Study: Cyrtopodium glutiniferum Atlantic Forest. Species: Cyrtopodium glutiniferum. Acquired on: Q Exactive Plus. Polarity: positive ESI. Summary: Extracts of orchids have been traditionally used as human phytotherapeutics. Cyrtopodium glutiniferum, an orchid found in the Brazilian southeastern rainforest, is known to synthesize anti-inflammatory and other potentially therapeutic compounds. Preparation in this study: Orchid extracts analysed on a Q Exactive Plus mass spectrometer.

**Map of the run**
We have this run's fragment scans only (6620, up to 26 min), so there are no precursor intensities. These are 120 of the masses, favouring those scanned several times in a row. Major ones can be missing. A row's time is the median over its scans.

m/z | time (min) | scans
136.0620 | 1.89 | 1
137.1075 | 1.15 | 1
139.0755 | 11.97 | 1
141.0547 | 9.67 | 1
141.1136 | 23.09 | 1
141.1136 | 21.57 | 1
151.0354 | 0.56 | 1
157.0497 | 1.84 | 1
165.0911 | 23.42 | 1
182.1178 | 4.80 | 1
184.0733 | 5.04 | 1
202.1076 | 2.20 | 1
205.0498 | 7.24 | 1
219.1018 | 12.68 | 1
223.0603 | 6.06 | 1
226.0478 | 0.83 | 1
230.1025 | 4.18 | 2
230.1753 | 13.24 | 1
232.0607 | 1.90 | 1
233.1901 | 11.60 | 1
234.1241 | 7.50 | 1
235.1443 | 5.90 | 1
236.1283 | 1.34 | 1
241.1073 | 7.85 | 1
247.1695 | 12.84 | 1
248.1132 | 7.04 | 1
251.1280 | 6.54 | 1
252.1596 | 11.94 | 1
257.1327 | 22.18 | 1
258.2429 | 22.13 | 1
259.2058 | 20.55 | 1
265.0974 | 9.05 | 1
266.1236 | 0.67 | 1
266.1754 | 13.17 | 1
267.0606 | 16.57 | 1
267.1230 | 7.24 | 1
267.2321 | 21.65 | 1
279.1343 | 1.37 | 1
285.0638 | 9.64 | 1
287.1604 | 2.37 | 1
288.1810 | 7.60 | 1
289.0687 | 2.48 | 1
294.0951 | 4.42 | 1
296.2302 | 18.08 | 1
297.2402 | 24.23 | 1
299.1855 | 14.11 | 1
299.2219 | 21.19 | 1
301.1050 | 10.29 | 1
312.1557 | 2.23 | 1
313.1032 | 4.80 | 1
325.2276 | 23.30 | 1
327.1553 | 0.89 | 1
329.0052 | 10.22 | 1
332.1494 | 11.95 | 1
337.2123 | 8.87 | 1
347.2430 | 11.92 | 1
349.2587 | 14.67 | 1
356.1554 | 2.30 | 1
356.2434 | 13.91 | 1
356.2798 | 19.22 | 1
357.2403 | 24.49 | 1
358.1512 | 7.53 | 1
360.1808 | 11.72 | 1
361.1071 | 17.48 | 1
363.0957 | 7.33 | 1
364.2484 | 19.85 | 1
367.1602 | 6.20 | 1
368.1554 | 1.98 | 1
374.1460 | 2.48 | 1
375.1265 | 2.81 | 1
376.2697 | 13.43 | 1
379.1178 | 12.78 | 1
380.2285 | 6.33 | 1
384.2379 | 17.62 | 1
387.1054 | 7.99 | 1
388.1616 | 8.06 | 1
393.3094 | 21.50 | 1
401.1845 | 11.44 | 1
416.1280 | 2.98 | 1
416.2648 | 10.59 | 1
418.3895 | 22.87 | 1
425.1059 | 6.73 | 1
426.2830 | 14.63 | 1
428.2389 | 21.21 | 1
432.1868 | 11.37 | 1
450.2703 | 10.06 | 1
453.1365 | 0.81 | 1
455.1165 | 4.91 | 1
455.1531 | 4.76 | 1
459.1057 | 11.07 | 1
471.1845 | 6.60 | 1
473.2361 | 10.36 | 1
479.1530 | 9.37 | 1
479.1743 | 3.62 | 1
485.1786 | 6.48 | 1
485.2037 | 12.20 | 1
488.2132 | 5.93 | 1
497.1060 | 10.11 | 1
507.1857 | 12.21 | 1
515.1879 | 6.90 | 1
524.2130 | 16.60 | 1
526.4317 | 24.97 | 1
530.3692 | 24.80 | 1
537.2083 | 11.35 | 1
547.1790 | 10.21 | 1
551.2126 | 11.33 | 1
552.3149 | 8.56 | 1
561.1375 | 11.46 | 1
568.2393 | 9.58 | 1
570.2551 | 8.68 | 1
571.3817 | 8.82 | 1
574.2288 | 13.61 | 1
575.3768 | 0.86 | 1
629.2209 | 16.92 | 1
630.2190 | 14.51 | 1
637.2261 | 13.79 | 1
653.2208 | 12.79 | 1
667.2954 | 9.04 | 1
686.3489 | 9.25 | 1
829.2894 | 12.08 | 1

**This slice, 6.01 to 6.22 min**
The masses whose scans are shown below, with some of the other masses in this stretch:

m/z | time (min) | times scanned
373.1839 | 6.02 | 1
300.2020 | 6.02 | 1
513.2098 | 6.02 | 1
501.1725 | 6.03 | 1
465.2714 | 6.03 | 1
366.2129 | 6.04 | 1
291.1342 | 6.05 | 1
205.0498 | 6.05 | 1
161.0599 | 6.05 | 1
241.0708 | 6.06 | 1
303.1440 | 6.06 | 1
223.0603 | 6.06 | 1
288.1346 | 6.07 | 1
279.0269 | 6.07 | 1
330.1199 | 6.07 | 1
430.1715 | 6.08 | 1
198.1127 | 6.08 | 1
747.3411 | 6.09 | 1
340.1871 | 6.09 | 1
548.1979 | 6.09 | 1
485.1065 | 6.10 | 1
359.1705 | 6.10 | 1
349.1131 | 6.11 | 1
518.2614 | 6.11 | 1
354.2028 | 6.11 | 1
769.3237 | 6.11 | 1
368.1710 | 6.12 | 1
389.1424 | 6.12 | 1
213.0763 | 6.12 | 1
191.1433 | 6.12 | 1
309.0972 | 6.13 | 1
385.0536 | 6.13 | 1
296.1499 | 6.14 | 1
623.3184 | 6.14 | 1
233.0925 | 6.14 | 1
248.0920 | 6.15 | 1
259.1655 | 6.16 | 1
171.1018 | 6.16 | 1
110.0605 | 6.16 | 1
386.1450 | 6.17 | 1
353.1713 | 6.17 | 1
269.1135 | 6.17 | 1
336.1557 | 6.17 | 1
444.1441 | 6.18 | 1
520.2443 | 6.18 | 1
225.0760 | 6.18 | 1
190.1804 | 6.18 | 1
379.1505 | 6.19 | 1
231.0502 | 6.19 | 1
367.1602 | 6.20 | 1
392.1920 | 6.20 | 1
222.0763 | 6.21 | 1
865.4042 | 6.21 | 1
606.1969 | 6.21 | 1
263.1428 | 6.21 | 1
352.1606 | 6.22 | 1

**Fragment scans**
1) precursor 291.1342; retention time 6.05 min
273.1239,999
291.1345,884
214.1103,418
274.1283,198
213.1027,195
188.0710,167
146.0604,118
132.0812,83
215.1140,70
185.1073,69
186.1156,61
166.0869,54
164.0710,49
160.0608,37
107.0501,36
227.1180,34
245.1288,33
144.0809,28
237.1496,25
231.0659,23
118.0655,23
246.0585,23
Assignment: C15H19N2O4+; most likely C15H18N2O4 as [M+H]+. No structure assigned.
Peak assignments:
  132.0812 C9H10N+
  146.0604 C9H8NO+
  164.0710 C9H10NO2+
  166.0869 C9H12NO2+
  185.1073 C12H13N2+
  188.0710 C11H10NO2+
  213.1027 C13H13N2O+ (C2H6O3 lost)
  214.1103 C13H14N2O+•
  273.1239 C15H17N2O3+ (H2O lost)
  291.1345 C15H19N2O4+ (precursor)
Possible structures for C15H18N2O4 [M+H]+ (probability):
  CC(CC(=O)O)NC(Cc1c[nH]c2ccccc12)C(=O)O, p=42%
  O=C(O)CCCNC(Cc1c[nH]c2ccccc12)C(=O)O, p=19%
  O=C(O)CCC(NCCc1c[nH]c2ccccc12)C(=O)O, p=6%
  other, p=33%

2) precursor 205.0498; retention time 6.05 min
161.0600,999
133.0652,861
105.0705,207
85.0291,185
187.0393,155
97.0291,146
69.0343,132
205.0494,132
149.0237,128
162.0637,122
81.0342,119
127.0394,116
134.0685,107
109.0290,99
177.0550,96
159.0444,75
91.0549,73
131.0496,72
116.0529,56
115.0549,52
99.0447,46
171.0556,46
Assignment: Composition C11H9O4+; not identified further.
Peak assignments:
  69.0343 C4H5O+
  81.0342 C5H5O+
  85.0291 C4H5O2+
  91.0549 C7H7+
  97.0291 C5H5O2+
  105.0705 C8H9+ (C3O4 lost)
  109.0290 C6H5O2+ (C5H4O2 lost)
  115.0549 C9H7+ (C2H2O4 lost)
  131.0496 C9H7O+ (C2H2O3 lost)
  133.0652 C9H9O+ (C2O3 lost)
  149.0237 C8H5O3+ (C3H4O lost)
  159.0444 C10H7O2+ (CH2O2 lost)
  161.0600 C10H9O2+ (CO2 lost)
  177.0550 C10H9O3+ (CO lost)
  187.0393 C11H7O3+ (H2O lost)
  205.0494 C11H9O4+ (precursor)

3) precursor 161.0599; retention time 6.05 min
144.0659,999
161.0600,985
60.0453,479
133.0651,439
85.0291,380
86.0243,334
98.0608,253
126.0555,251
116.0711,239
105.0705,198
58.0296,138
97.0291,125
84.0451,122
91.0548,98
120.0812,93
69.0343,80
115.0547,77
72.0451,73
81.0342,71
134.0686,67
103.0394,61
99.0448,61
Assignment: Ion formula probably C10H9O2+. Much of the strong signal is not assigned to this ion.

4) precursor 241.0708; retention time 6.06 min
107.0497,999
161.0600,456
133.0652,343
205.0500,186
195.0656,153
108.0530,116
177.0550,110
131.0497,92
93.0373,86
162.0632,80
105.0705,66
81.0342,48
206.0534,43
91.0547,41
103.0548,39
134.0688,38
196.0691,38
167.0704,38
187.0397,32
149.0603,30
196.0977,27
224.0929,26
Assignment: Likely Eucomic acid, O=C(O)CC(O)(Cc1ccc(O)cc1)C(=O)O or a close isomer (C11H12O6, [M+H]+). Class: Phenylpropanoic acids.
Peak assignments:
  81.0342 C5H5O+
  91.0547 C7H7+
  105.0705 C8H9+
  107.0497 C7H7O+
  131.0497 C9H7O+
  133.0652 C9H9O+
  161.0600 C10H9O2+ (CH4O4 lost)
  177.0550 C10H9O3+ (CH2O2 + H2O lost)
  195.0656 C10H11O4+ (CH2O2 lost)
  205.0500 C11H9O4+ (2 H2O lost)
Possible structures for C11H12O6 [M+H]+ (probability):
  Eucomic acid, O=C(O)CC(O)(Cc1ccc(O)cc1)C(=O)O, p=36%
  2-hydroxy-2-[2-(4-hydroxyphenyl)ethyl]propanedioic acid, O=C(O)C(O)(CCc1ccc(O)cc1)C(=O)O, p=4%
  O=C(O)C(Cc1ccc(O)c(CO)c1)C(=O)O, p=3%
  other, p=57%

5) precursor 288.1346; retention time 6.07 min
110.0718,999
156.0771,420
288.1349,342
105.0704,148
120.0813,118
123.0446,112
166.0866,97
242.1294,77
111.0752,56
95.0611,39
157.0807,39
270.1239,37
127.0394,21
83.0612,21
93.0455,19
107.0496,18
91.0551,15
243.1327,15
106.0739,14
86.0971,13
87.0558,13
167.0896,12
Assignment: Composition C15H18N3O3+; not identified further. Class: Carboxylic acids and derivatives.
Peak assignments:
  105.0704 C8H9+
  110.0718 C5H8N3+
  120.0813 C8H10N+
  123.0446 C7H7O2+
  156.0771 C6H10N3O2+
  166.0866 C9H12NO2+
  242.1294 C14H16N3O+ (CH2O2 lost)
  288.1349 C15H18N3O3+ (precursor)

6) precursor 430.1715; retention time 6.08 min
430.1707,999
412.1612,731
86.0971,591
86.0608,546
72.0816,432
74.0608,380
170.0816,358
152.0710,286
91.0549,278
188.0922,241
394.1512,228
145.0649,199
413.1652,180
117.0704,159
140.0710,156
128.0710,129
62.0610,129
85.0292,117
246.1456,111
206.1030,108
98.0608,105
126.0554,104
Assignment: Composition C19H28NO10+; not identified further.
Peak assignments:
  62.0610 C2H8NO+
  72.0816 C4H10N+
  74.0608 C3H8NO+
  85.0292 C4H5O2+
  86.0608 C4H8NO+
  86.0971 C5H12N+
  91.0549 C7H7+
  98.0608 C5H8NO+
  117.0704 C9H9+
  126.0554 C6H8NO2+
  128.0710 C6H10NO2+
  140.0710 C7H10NO2+
  145.0649 C10H9O+
  152.0710 C8H10NO2+
  170.0816 C8H12NO3+
  188.0922 C8H14NO4+
  206.1030 C8H16NO5+
  394.1512 C19H24NO8+ (2 H2O lost)
  412.1612 C19H26NO9+ (H2O lost)
  430.1707 C19H28NO10+ (precursor)

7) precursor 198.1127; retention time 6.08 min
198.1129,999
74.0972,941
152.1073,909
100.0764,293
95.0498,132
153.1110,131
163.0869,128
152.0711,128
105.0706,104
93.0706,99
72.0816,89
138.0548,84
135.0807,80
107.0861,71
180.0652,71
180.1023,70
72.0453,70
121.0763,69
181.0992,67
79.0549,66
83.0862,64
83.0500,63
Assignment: Composition C10H16NO3+; not identified further.
Peak assignments:
  72.0453 C3H6NO+
  72.0816 C4H10N+
  74.0972 C4H12N+
  79.0549 C6H7+
  83.0500 C5H7O+
  83.0862 C6H11+
  93.0706 C7H9+
  95.0498 C6H7O+
  100.0764 C5H10NO+ (C5H6O2 lost)
  105.0706 C8H9+ (C2H7NO3 lost)
  107.0861 C8H11+ (C2H5NO3 lost)
  135.0807 C9H11O+ (CH5NO2 lost)
  138.0548 C7H8NO2+ (C3H8O lost)
  152.0711 C8H10NO2+ (C2H6O lost)
  152.1073 C9H14NO+ (CH2O2 lost)
  180.1023 C10H14NO2+ (H2O lost)
  198.1129 C10H16NO3+ (precursor)
Possible structures for C10H15NO3 [M+H]+ (probability):
  2-[[(2E)-hexa-2,4-dienoyl]amino]butanoic acid, CC=CC=CC(=O)NC(CC)C(=O)O, p=7%
  other, p=93%

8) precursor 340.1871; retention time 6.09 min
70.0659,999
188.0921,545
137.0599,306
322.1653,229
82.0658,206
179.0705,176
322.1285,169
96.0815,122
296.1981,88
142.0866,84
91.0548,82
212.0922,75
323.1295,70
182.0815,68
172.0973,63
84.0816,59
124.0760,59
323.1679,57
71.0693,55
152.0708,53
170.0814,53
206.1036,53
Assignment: Ion formula probably C16H26N3O5+.
Peak assignments:
  70.0659 C4H8N+
  82.0658 C5H8N+
  84.0816 C5H10N+
  91.0548 C7H7+
  96.0815 C6H10N+
  124.0760 C7H10NO+
  137.0599 C8H9O2+
  142.0866 C7H12NO2+
  152.0708 C8H10NO2+
  170.0814 C8H12NO3+
  172.0973 C8H14NO3+
  179.0705 C10H11O3+
  182.0815 C9H12NO3+
  188.0921 C8H14NO4+
  206.1036 C8H16NO5+
  212.0922 C10H14NO4+
  296.1981 C15H26N3O3+ (CO2 lost)

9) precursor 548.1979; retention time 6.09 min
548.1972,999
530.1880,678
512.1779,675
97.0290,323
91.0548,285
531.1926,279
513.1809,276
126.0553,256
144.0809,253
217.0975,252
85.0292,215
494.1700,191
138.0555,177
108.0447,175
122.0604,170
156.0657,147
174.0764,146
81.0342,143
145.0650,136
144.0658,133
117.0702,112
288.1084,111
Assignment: Ion formula probably C23H34NO14+.
Peak assignments:
  81.0342 C5H5O+
  85.0292 C4H5O2+
  91.0548 C7H7+
  97.0290 C5H5O2+
  108.0447 C6H6NO+
  117.0702 C9H9+
  122.0604 C7H8NO+
  126.0553 C6H8NO2+
  138.0555 C7H8NO2+
  144.0658 C6H10NO3+
  144.0809 C10H10N+
  145.0650 C10H9O+
  156.0657 C7H10NO3+
  174.0764 C7H12NO4+
  288.1084 C12H18NO7+
  512.1779 C23H30NO12+ (2 H2O lost)
  530.1880 C23H32NO13+ (H2O lost)
  548.1972 C23H34NO14+ (precursor)

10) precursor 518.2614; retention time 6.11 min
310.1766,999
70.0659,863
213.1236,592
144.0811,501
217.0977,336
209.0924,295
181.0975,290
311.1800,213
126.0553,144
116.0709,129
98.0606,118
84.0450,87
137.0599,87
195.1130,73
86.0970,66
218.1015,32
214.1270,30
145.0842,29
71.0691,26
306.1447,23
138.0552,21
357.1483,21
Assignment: C25H36N5O7+; most likely C25H35N5O7 as [M+H]+. No structure assigned.
Peak assignments:
  70.0659 C4H8N+
  84.0450 C4H6NO+
  86.0970 C5H12N+
  98.0606 C5H8NO+
  116.0709 C5H10NO2+
  126.0553 C6H8NO2+
  137.0599 C8H9O2+
  144.0811 C10H10N+
  181.0975 C9H13N2O2+
  195.1130 C10H15N2O2+
  209.0924 C10H13N2O3+
  213.1236 C10H17N2O3+
  217.0977 C12H13N2O2+
  310.1766 C15H24N3O4+

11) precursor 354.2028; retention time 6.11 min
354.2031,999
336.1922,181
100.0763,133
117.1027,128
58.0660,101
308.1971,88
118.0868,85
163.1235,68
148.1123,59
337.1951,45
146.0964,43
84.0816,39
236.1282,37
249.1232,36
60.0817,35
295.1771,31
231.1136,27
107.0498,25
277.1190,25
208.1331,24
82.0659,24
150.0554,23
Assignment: Neutral losses: H2O to 336.1922, CH2O2 to 308.1971. Low-mass fragments fit 163.1235 C10H15N2+, 148.1123 C10H14N+, 118.0868 C5H12NO2+, 117.1027 C5H13N2O+, 107.0498 C7H7O+, 100.0763 C5H10NO+, 84.0816 C5H10N+, 82.0659 C5H8N+.

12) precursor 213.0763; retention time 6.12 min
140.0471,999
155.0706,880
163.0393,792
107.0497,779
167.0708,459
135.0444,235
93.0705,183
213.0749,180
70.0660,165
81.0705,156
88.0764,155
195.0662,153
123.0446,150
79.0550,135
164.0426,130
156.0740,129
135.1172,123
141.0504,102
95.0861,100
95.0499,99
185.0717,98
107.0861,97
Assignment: C10H13O5+ fits the precursor's mass; [M+H]+ of C10H12O5. Structure not assigned.
Peak assignments:
  79.0550 C6H7+
  81.0705 C6H9+
  93.0705 C7H9+
  95.0499 C6H7O+
  95.0861 C7H11+
  107.0497 C7H7O+
  107.0861 C8H11+
  123.0446 C7H7O2+ (C3H6O3 lost)
  135.0444 C8H7O2+ (C2H6O3 lost)
  140.0471 C7H8O3+•
  155.0706 C8H11O3+ (C2H2O2 lost)
  163.0393 C9H7O3+
  167.0708 C9H11O3+ (CH2O2 lost)
  195.0662 C10H11O4+ (H2O lost)
  213.0749 C10H13O5+ (precursor)

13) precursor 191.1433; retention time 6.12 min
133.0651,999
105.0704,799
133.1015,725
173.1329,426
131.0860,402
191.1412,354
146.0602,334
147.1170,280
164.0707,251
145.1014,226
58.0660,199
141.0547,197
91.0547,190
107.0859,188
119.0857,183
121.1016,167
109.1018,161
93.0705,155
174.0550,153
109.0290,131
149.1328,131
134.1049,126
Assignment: Composition C13H19O+; not identified further.
Peak assignments:
  91.0547 C7H7+
  93.0705 C7H9+ (C6H10O lost)
  105.0704 C8H9+ (C5H10O lost)
  107.0859 C8H11+ (C5H8O lost)
  109.1018 C8H13+ (C5H6O lost)
  119.0857 C9H11+ (C4H8O lost)
  121.1016 C9H13+ (C4H6O lost)
  131.0860 C10H11+ (C3H8O lost)
  133.0651 C9H9O+ (C4H10 lost)
  133.1015 C10H13+ (C3H6O lost)
  145.1014 C11H13+ (C2H6O lost)
  147.1170 C11H15+ (C2H4O lost)
  149.1328 C11H17+ (C2H2O lost)
  173.1329 C13H17+ (H2O lost)

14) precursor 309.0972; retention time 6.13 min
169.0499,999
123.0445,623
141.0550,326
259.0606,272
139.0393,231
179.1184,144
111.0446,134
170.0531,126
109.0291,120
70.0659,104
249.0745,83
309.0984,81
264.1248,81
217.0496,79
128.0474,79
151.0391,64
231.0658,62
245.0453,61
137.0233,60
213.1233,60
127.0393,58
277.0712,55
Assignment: Formula only (level 4): ion C15H17O7+; adduct uncertain.
Peak assignments:
  109.0291 C6H5O2+
  111.0446 C6H7O2+
  123.0445 C7H7O2+
  127.0393 C6H7O3+
  137.0233 C7H5O3+
  139.0393 C7H7O3+
  141.0550 C7H9O3+
  151.0391 C8H7O3+
  169.0499 C8H9O4+
  217.0496 C12H9O4+ (C3H8O3 lost)
  231.0658 C13H11O4+ (C2H6O3 lost)
  245.0453 C13H9O5+
  259.0606 C14H11O5+
  277.0712 C14H13O6+ (CH4O lost)
  309.0984 C15H17O7+ (precursor)

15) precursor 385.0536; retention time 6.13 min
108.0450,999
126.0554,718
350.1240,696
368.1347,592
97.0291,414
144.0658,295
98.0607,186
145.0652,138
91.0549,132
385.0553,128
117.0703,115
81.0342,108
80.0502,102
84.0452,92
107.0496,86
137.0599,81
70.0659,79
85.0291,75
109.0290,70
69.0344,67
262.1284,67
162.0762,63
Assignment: Low-mass fragments fit 144.0658 C6H10NO3+, 126.0554 C6H8NO2+, 117.0703 C9H9+, 109.0290 C6H5O2+, 108.0450 C6H6NO+, 107.0496 C7H7O+, 98.0607 C5H8NO+, 97.0291 C5H5O2+, 91.0549 C7H7+, 85.0291 C4H5O2+, 84.0452 C4H6NO+, 81.0342 C5H5O+, 80.0502 C5H6N+.

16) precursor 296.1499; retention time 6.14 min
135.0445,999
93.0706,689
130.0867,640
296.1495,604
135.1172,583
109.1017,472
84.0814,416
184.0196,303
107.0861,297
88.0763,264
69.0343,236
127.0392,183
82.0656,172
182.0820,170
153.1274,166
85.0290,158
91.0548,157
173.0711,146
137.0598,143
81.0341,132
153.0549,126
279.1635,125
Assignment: Ion formula probably C15H22NO5+.
Peak assignments:
  69.0343 C4H5O+
  81.0341 C5H5O+
  82.0656 C5H8N+
  84.0814 C5H10N+
  85.0290 C4H5O2+
  88.0763 C4H10NO+
  91.0548 C7H7+
  93.0706 C7H9+
  107.0861 C8H11+
  109.1017 C8H13+
  127.0392 C6H7O3+
  130.0867 C6H12NO2+
  135.0445 C8H7O2+
  135.1172 C10H15+
  137.0598 C8H9O2+
  153.0549 C8H9O3+
  153.1274 C10H17O+
  182.0820 C9H12NO3+
  296.1495 C15H22NO5+ (precursor)

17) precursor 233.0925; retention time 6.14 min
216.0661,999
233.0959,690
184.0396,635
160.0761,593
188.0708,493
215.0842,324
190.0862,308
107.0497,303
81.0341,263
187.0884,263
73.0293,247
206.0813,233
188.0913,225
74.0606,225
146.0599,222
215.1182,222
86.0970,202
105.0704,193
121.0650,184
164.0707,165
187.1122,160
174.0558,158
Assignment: Neutral losses: NH3 to 216.0661, HNCO to 190.0862, CH3NO to 188.0708, CH2O2 to 187.0884. Candidate ion formulas, none certain: C12H13N2O3+ 0.97. The first would be C12H12N2O3 as [M+H]+. If C12H13N2O3+: fragments: 216.0661 C12H10NO3+, 206.0813 C11H12NO3+, 190.0862 C11H12NO2+, 188.0708 C11H10NO2+, 184.0396 C11H6NO2+, 174.0558 C10H8NO2+, 164.0707 C9H10NO2+, 160.0761 C10H10NO+, 146.0599 C9H8NO+, 121.0650 C8H9O+, 107.0497 C7H7O+, 105.0704 C8H9+, 81.0341 C5H5O+, 74.0606 C3H8NO+, 73.0293 C3H5O2+.

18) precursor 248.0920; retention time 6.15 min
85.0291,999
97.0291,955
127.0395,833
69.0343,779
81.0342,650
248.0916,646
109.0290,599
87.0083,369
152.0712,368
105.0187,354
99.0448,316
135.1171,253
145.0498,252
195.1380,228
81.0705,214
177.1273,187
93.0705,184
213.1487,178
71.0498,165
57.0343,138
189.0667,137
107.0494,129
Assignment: C13H14NO4+ fits the precursor's mass; [M+H]+ of C13H13NO4. Structure not assigned.
Peak assignments:
  57.0343 C3H5O+
  69.0343 C4H5O+
  71.0498 C4H7O+
  81.0342 C5H5O+
  81.0705 C6H9+
  85.0291 C4H5O2+
  87.0083 C3H3O3+
  93.0705 C7H9+
  97.0291 C5H5O2+
  99.0448 C5H7O2+
  105.0187 C3H5O4+
  107.0494 C7H7O+
  109.0290 C6H5O2+
  127.0395 C6H7O3+
  145.0498 C6H9O4+
  152.0712 C8H10NO2+ (C5H4O2 lost)
  248.0916 C13H14NO4+ (precursor)

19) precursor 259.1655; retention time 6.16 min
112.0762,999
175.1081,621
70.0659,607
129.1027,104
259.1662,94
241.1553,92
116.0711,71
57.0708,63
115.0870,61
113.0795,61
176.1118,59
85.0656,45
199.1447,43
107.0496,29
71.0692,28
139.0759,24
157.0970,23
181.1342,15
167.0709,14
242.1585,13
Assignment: Composition C12H23N2O4+; not identified further. Class: Carboxylic acids and derivatives.
Peak assignments:
  57.0708 C4H9+
  70.0659 C4H8N+
  85.0656 C5H9O+
  112.0762 C6H10NO+
  115.0870 C5H11N2O+
  116.0711 C5H10NO2+
  129.1027 C6H13N2O+
  175.1081 C7H15N2O3+ (C5H8O lost)
  199.1447 C10H19N2O2+ (C2H4O2 lost)
  241.1553 C12H21N2O3+ (H2O lost)
  259.1662 C12H23N2O4+ (precursor)

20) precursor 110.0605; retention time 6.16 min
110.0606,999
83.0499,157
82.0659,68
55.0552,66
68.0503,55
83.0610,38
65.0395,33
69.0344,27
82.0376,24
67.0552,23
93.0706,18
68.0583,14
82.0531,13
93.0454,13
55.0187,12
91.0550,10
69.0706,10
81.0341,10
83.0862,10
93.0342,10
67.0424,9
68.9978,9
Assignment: C6H8NO+; most likely C6H7NO as [M+H]+. No structure assigned.
Peak assignments:
  55.0187 C3H3O+ (C3H5N lost)
  55.0552 C4H7+ (C2HNO lost)
  65.0395 C5H5+ (CH3NO lost)
  67.0552 C5H7+ (HNCO lost)
  68.0503 C4H6N+ (C2H2O lost)
  69.0344 C4H5O+ (C2H3N lost)
  81.0341 C5H5O+ (CH3N lost)
  82.0659 C5H8N+ (CO lost)
  83.0499 C5H7O+ (HCN lost)
  93.0342 C6H5O+ (NH3 lost)
  110.0606 C6H8NO+ (precursor)

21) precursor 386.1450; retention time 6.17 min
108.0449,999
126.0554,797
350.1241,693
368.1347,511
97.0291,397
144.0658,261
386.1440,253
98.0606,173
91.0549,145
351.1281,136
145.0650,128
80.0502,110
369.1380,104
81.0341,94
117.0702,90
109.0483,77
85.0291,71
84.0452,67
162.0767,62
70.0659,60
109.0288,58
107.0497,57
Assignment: C17H24NO9+; most likely C17H23NO9 as [M+H]+. No structure assigned.
Peak assignments:
  70.0659 C4H8N+
  80.0502 C5H6N+
  81.0341 C5H5O+
  84.0452 C4H6NO+
  85.0291 C4H5O2+
  91.0549 C7H7+
  97.0291 C5H5O2+
  98.0606 C5H8NO+
  107.0497 C7H7O+
  108.0449 C6H6NO+
  109.0288 C6H5O2+
  117.0702 C9H9+
  126.0554 C6H8NO2+
  144.0658 C6H10NO3+
  145.0650 C10H9O+
  162.0767 C6H12NO4+
  350.1241 C17H20NO7+ (2 H2O lost)
  368.1347 C17H22NO8+ (H2O lost)
  386.1440 C17H24NO9+ (precursor)

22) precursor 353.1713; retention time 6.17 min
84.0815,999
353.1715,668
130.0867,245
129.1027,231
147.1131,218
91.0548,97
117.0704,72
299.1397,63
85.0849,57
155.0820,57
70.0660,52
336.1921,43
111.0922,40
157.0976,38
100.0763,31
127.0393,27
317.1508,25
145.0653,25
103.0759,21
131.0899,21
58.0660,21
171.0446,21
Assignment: C17H25N2O6+; most likely C17H24N2O6 as [M+H]+. No structure assigned. Class: Carboxylic acids and derivatives.
Peak assignments:
  70.0660 C4H8N+
  84.0815 C5H10N+
  91.0548 C7H7+
  117.0704 C9H9+
  129.1027 C6H13N2O+
  130.0867 C6H12NO2+
  147.1131 C6H15N2O2+
  155.0820 C7H11N2O2+
  299.1397 C17H19N2O3+ (3 H2O lost)
  353.1715 C17H25N2O6+ (precursor)

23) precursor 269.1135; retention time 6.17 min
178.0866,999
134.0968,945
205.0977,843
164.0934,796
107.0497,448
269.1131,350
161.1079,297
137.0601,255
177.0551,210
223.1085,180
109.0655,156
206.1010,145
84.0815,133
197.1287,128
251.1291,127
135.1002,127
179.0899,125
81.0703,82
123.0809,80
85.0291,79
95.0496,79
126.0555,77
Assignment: Composition C12H17N2O5+; not identified further. Another ion of the same compound would help confirm this.
Peak assignments:
  81.0703 C6H9+
  84.0815 C5H10N+
  85.0291 C4H5O2+
  95.0496 C6H7O+
  107.0497 C7H7O+
  109.0655 C7H9O+
  123.0809 C8H11O+
  126.0555 C6H8NO2+
  134.0968 C9H12N+
  137.0601 C8H9O2+
  161.1079 C10H13N2+
  177.0551 C10H9O3+ (C2H8N2O2 lost)
  178.0866 C10H12NO2+ (C2H5NO3 lost)
  197.1287 C10H17N2O2+ (C2O3 lost)
  205.0977 C11H13N2O2+ (CH2O2 + H2O lost)
  223.1085 C11H15N2O3+ (CH2O2 lost)
  269.1131 C12H17N2O5+ (precursor)

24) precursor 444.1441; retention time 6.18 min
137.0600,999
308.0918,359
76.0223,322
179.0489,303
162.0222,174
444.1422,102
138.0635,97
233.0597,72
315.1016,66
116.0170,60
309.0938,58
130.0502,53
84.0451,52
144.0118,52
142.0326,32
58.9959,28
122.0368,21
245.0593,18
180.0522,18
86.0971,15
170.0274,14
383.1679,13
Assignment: Level 2: C18H25N3O8S | [M+H]+ | COc1cc(CNC(CCC(=O)NC(CS)C(=O)NCC(=O)O)C(=O)O)ccc1O.
Peak assignments:
  58.9959 C2H3S+
  76.0223 C2H6NS+
  84.0451 C4H6NO+
  116.0170 C4H6NOS+
  130.0502 C5H8NO3+
  137.0600 C8H9O2+ (piece *Cc1ccc(O)c(OC)c1)
  142.0326 C6H8NOS+
  144.0118 C5H6NO2S+
  162.0222 C5H8NO3S+ (piece *C(CS)C(=O)NCC(=O)O)
  170.0274 C7H8NO2S+
  233.0597 C8H13N2O4S+ (piece *CCC(=O)NC(CS)C(=O)NCC(=O)O)
  245.0593 C9H13N2O4S+
  308.0918 C10H18N3O6S+ (piece *NC(CCC(=O)NC(CS)C(=O)NCC(=O)O)C(=O)O)
  444.1422 C18H26N3O8S+ (precursor)

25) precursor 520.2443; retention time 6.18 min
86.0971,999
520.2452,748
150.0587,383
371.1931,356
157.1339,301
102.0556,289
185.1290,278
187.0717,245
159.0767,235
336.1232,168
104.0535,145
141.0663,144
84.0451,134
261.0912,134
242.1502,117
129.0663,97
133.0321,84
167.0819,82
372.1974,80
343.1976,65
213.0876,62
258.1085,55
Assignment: C21H38N5O8S+; most likely C21H37N5O8S as [M+H]+. No structure assigned.
Peak assignments:
  84.0451 C4H6NO+
  86.0971 C5H12N+
  102.0556 C4H8NO2+
  104.0535 C4H10NS+
  129.0663 C5H9N2O2+
  133.0321 C5H9O2S+
  141.0663 C6H9N2O2+
  150.0587 C5H12NO2S+
  157.1339 C8H17N2O+
  159.0767 C6H11N2O3+
  167.0819 C8H11N2O2+
  185.1290 C9H17N2O2+
  187.0717 C7H11N2O4+
  213.0876 C9H13N2O4+
  242.1502 C11H20N3O3+
  336.1232 C12H22N3O6S+
  371.1931 C16H27N4O6+
  520.2452 C21H38N5O8S+ (precursor)

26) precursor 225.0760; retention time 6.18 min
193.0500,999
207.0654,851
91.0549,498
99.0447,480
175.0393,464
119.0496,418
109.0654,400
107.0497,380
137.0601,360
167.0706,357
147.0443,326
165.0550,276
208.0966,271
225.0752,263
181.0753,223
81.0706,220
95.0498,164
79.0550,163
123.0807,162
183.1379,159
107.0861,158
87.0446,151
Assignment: C11H13O5+; most likely C11H12O5 as [M+H]+. No structure assigned.
Peak assignments:
  79.0550 C6H7+
  81.0706 C6H9+
  87.0446 C4H7O2+
  91.0549 C7H7+
  95.0498 C6H7O+
  99.0447 C5H7O2+
  107.0497 C7H7O+
  107.0861 C8H11+
  109.0654 C7H9O+
  119.0496 C8H7O+
  123.0807 C8H11O+
  137.0601 C8H9O2+ (C3H4O3 lost)
  147.0443 C9H7O2+ (C2H6O3 lost)
  165.0550 C9H9O3+ (C2H4O2 lost)
  167.0706 C9H11O3+ (C2H2O2 lost)
  175.0393 C10H7O3+
  193.0500 C10H9O4+ (CH4O lost)
  207.0654 C11H11O4+ (H2O lost)
  225.0752 C11H13O5+ (precursor)
Possible structures for C11H12O5 [M+H]+ (probability):
  COC(=O)C1=COC(=O)C2C(CO)=CCC12, p=13%
  COC(=O)C1=COC2(O)OCC3=CCC1C32, p=4%
  other, p=83%

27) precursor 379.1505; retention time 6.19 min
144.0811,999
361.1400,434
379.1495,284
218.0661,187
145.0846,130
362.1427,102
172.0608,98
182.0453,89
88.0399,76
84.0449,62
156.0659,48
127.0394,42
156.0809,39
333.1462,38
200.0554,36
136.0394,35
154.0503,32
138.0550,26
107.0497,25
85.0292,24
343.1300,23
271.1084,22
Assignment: C18H23N2O7+; most likely C18H22N2O7 as [M+H]+. No structure assigned. Class: Indoles and derivatives.
Peak assignments:
  84.0449 C4H6NO+
  88.0399 C3H6NO2+
  127.0394 C6H7O3+
  144.0811 C10H10N+
  156.0659 C7H10NO3+
  172.0608 C7H10NO4+
  182.0453 C8H8NO4+
  218.0661 C8H12NO6+
  361.1400 C18H21N2O6+ (H2O lost)
  379.1495 C18H23N2O7+ (precursor)
Possible structures for C18H22N2O7 [M+H]+ (probability):
  O=C(CN1Cc2[nH]c3ccccc3c2CC1C(=O)O)C(O)C(O)C(O)CO (in silico), p=6%
  O=C(O)C1Cc2c([nH]c3ccccc23)CN1CC1(O)OC(CO)C(O)C1O (in silico), p=4%
  other, p=90%

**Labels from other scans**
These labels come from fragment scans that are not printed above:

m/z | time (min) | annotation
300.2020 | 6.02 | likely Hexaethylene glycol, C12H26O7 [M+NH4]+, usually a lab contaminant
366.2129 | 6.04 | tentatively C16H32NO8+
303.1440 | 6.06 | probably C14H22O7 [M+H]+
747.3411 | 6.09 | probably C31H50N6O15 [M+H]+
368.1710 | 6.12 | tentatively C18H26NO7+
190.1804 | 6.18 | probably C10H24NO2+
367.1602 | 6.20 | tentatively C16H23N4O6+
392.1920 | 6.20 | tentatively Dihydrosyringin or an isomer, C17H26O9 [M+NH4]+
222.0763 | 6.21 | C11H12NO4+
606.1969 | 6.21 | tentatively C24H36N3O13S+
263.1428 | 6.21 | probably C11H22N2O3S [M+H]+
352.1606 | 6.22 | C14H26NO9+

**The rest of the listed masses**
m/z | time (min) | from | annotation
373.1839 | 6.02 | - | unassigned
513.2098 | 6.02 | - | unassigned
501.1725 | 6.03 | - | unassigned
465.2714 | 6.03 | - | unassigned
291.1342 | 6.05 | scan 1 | probably C15H18N2O4 [M+H]+
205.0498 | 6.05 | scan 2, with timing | probably [M+H-2H2O]+ of the molecule that gives 241.0708 (likely Eucomic acid or an isomer)
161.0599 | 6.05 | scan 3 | tentatively C10H9O2+ (the spectrum may be mixed)
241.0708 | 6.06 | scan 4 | likely Eucomic acid or an isomer, C11H12O6 [M+H]+
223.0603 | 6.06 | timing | probably [M+H-H2O]+ of the molecule that gives 241.0708 (likely Eucomic acid or an isomer)
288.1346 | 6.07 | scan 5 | C15H18N3O3+
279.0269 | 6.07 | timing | probably [M+K]+ of the molecule that gives 241.0708 (likely Eucomic acid or an isomer)
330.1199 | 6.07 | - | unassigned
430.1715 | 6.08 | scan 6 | C19H28NO10+
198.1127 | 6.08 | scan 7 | C10H16NO3+
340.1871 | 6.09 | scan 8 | tentatively C16H26N3O5+
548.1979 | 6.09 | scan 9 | tentatively C23H34NO14+
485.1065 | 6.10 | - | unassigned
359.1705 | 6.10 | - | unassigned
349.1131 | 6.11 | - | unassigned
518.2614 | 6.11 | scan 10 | probably C25H35N5O7 [M+H]+
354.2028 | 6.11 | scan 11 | unassigned
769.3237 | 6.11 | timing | probably [M+Na]+ of the molecule that gives 747.3411 (C31H50N6O15)
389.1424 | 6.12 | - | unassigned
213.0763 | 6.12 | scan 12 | probably C10H12O5 [M+H]+
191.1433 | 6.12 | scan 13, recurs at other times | C13H19O+ (perhaps background, or a peak's tail)
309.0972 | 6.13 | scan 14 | C15H17O7+
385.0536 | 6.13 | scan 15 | unassigned
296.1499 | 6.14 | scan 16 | tentatively C15H22NO5+
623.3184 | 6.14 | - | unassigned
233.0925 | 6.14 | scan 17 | unassigned
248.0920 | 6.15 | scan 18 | probably C13H13NO4 [M+H]+
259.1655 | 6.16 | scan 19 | C12H23N2O4+
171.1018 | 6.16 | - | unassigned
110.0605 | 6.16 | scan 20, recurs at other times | probably C6H7NO [M+H]+ (perhaps background, or a peak's tail)
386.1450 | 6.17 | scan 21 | probably C17H23NO9 [M+H]+
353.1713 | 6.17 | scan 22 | probably C17H24N2O6 [M+H]+
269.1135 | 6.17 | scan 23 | probably C12H17N2O5+
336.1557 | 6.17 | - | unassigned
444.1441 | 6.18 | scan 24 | putatively COc1cc(CNC(CCC(=O)NC(CS)C(=O)NCC(=O)O)C(=O)O)ccc1O, C18H25N3O8S [M+H]+
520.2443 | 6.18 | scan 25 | probably C21H37N5O8S [M+H]+
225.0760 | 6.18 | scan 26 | probably C11H12O5 [M+H]+
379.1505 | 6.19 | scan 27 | probably C18H22N2O7 [M+H]+
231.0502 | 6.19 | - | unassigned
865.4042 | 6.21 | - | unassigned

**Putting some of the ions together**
- At 6.06 min, 4 masses probably come from one molecule, likely Eucomic acid or an isomer (C11H12O6): 241.0708 [M+H]+, 279.0269 [M+K]+, 223.0603 [M+H-H2O]+ and 205.0498 [M+H-2H2O]+.
- At 6.09 min, 2 masses probably come from one molecule, C31H50N6O15: 747.3411 [M+H]+ and 769.3237 [M+Na]+.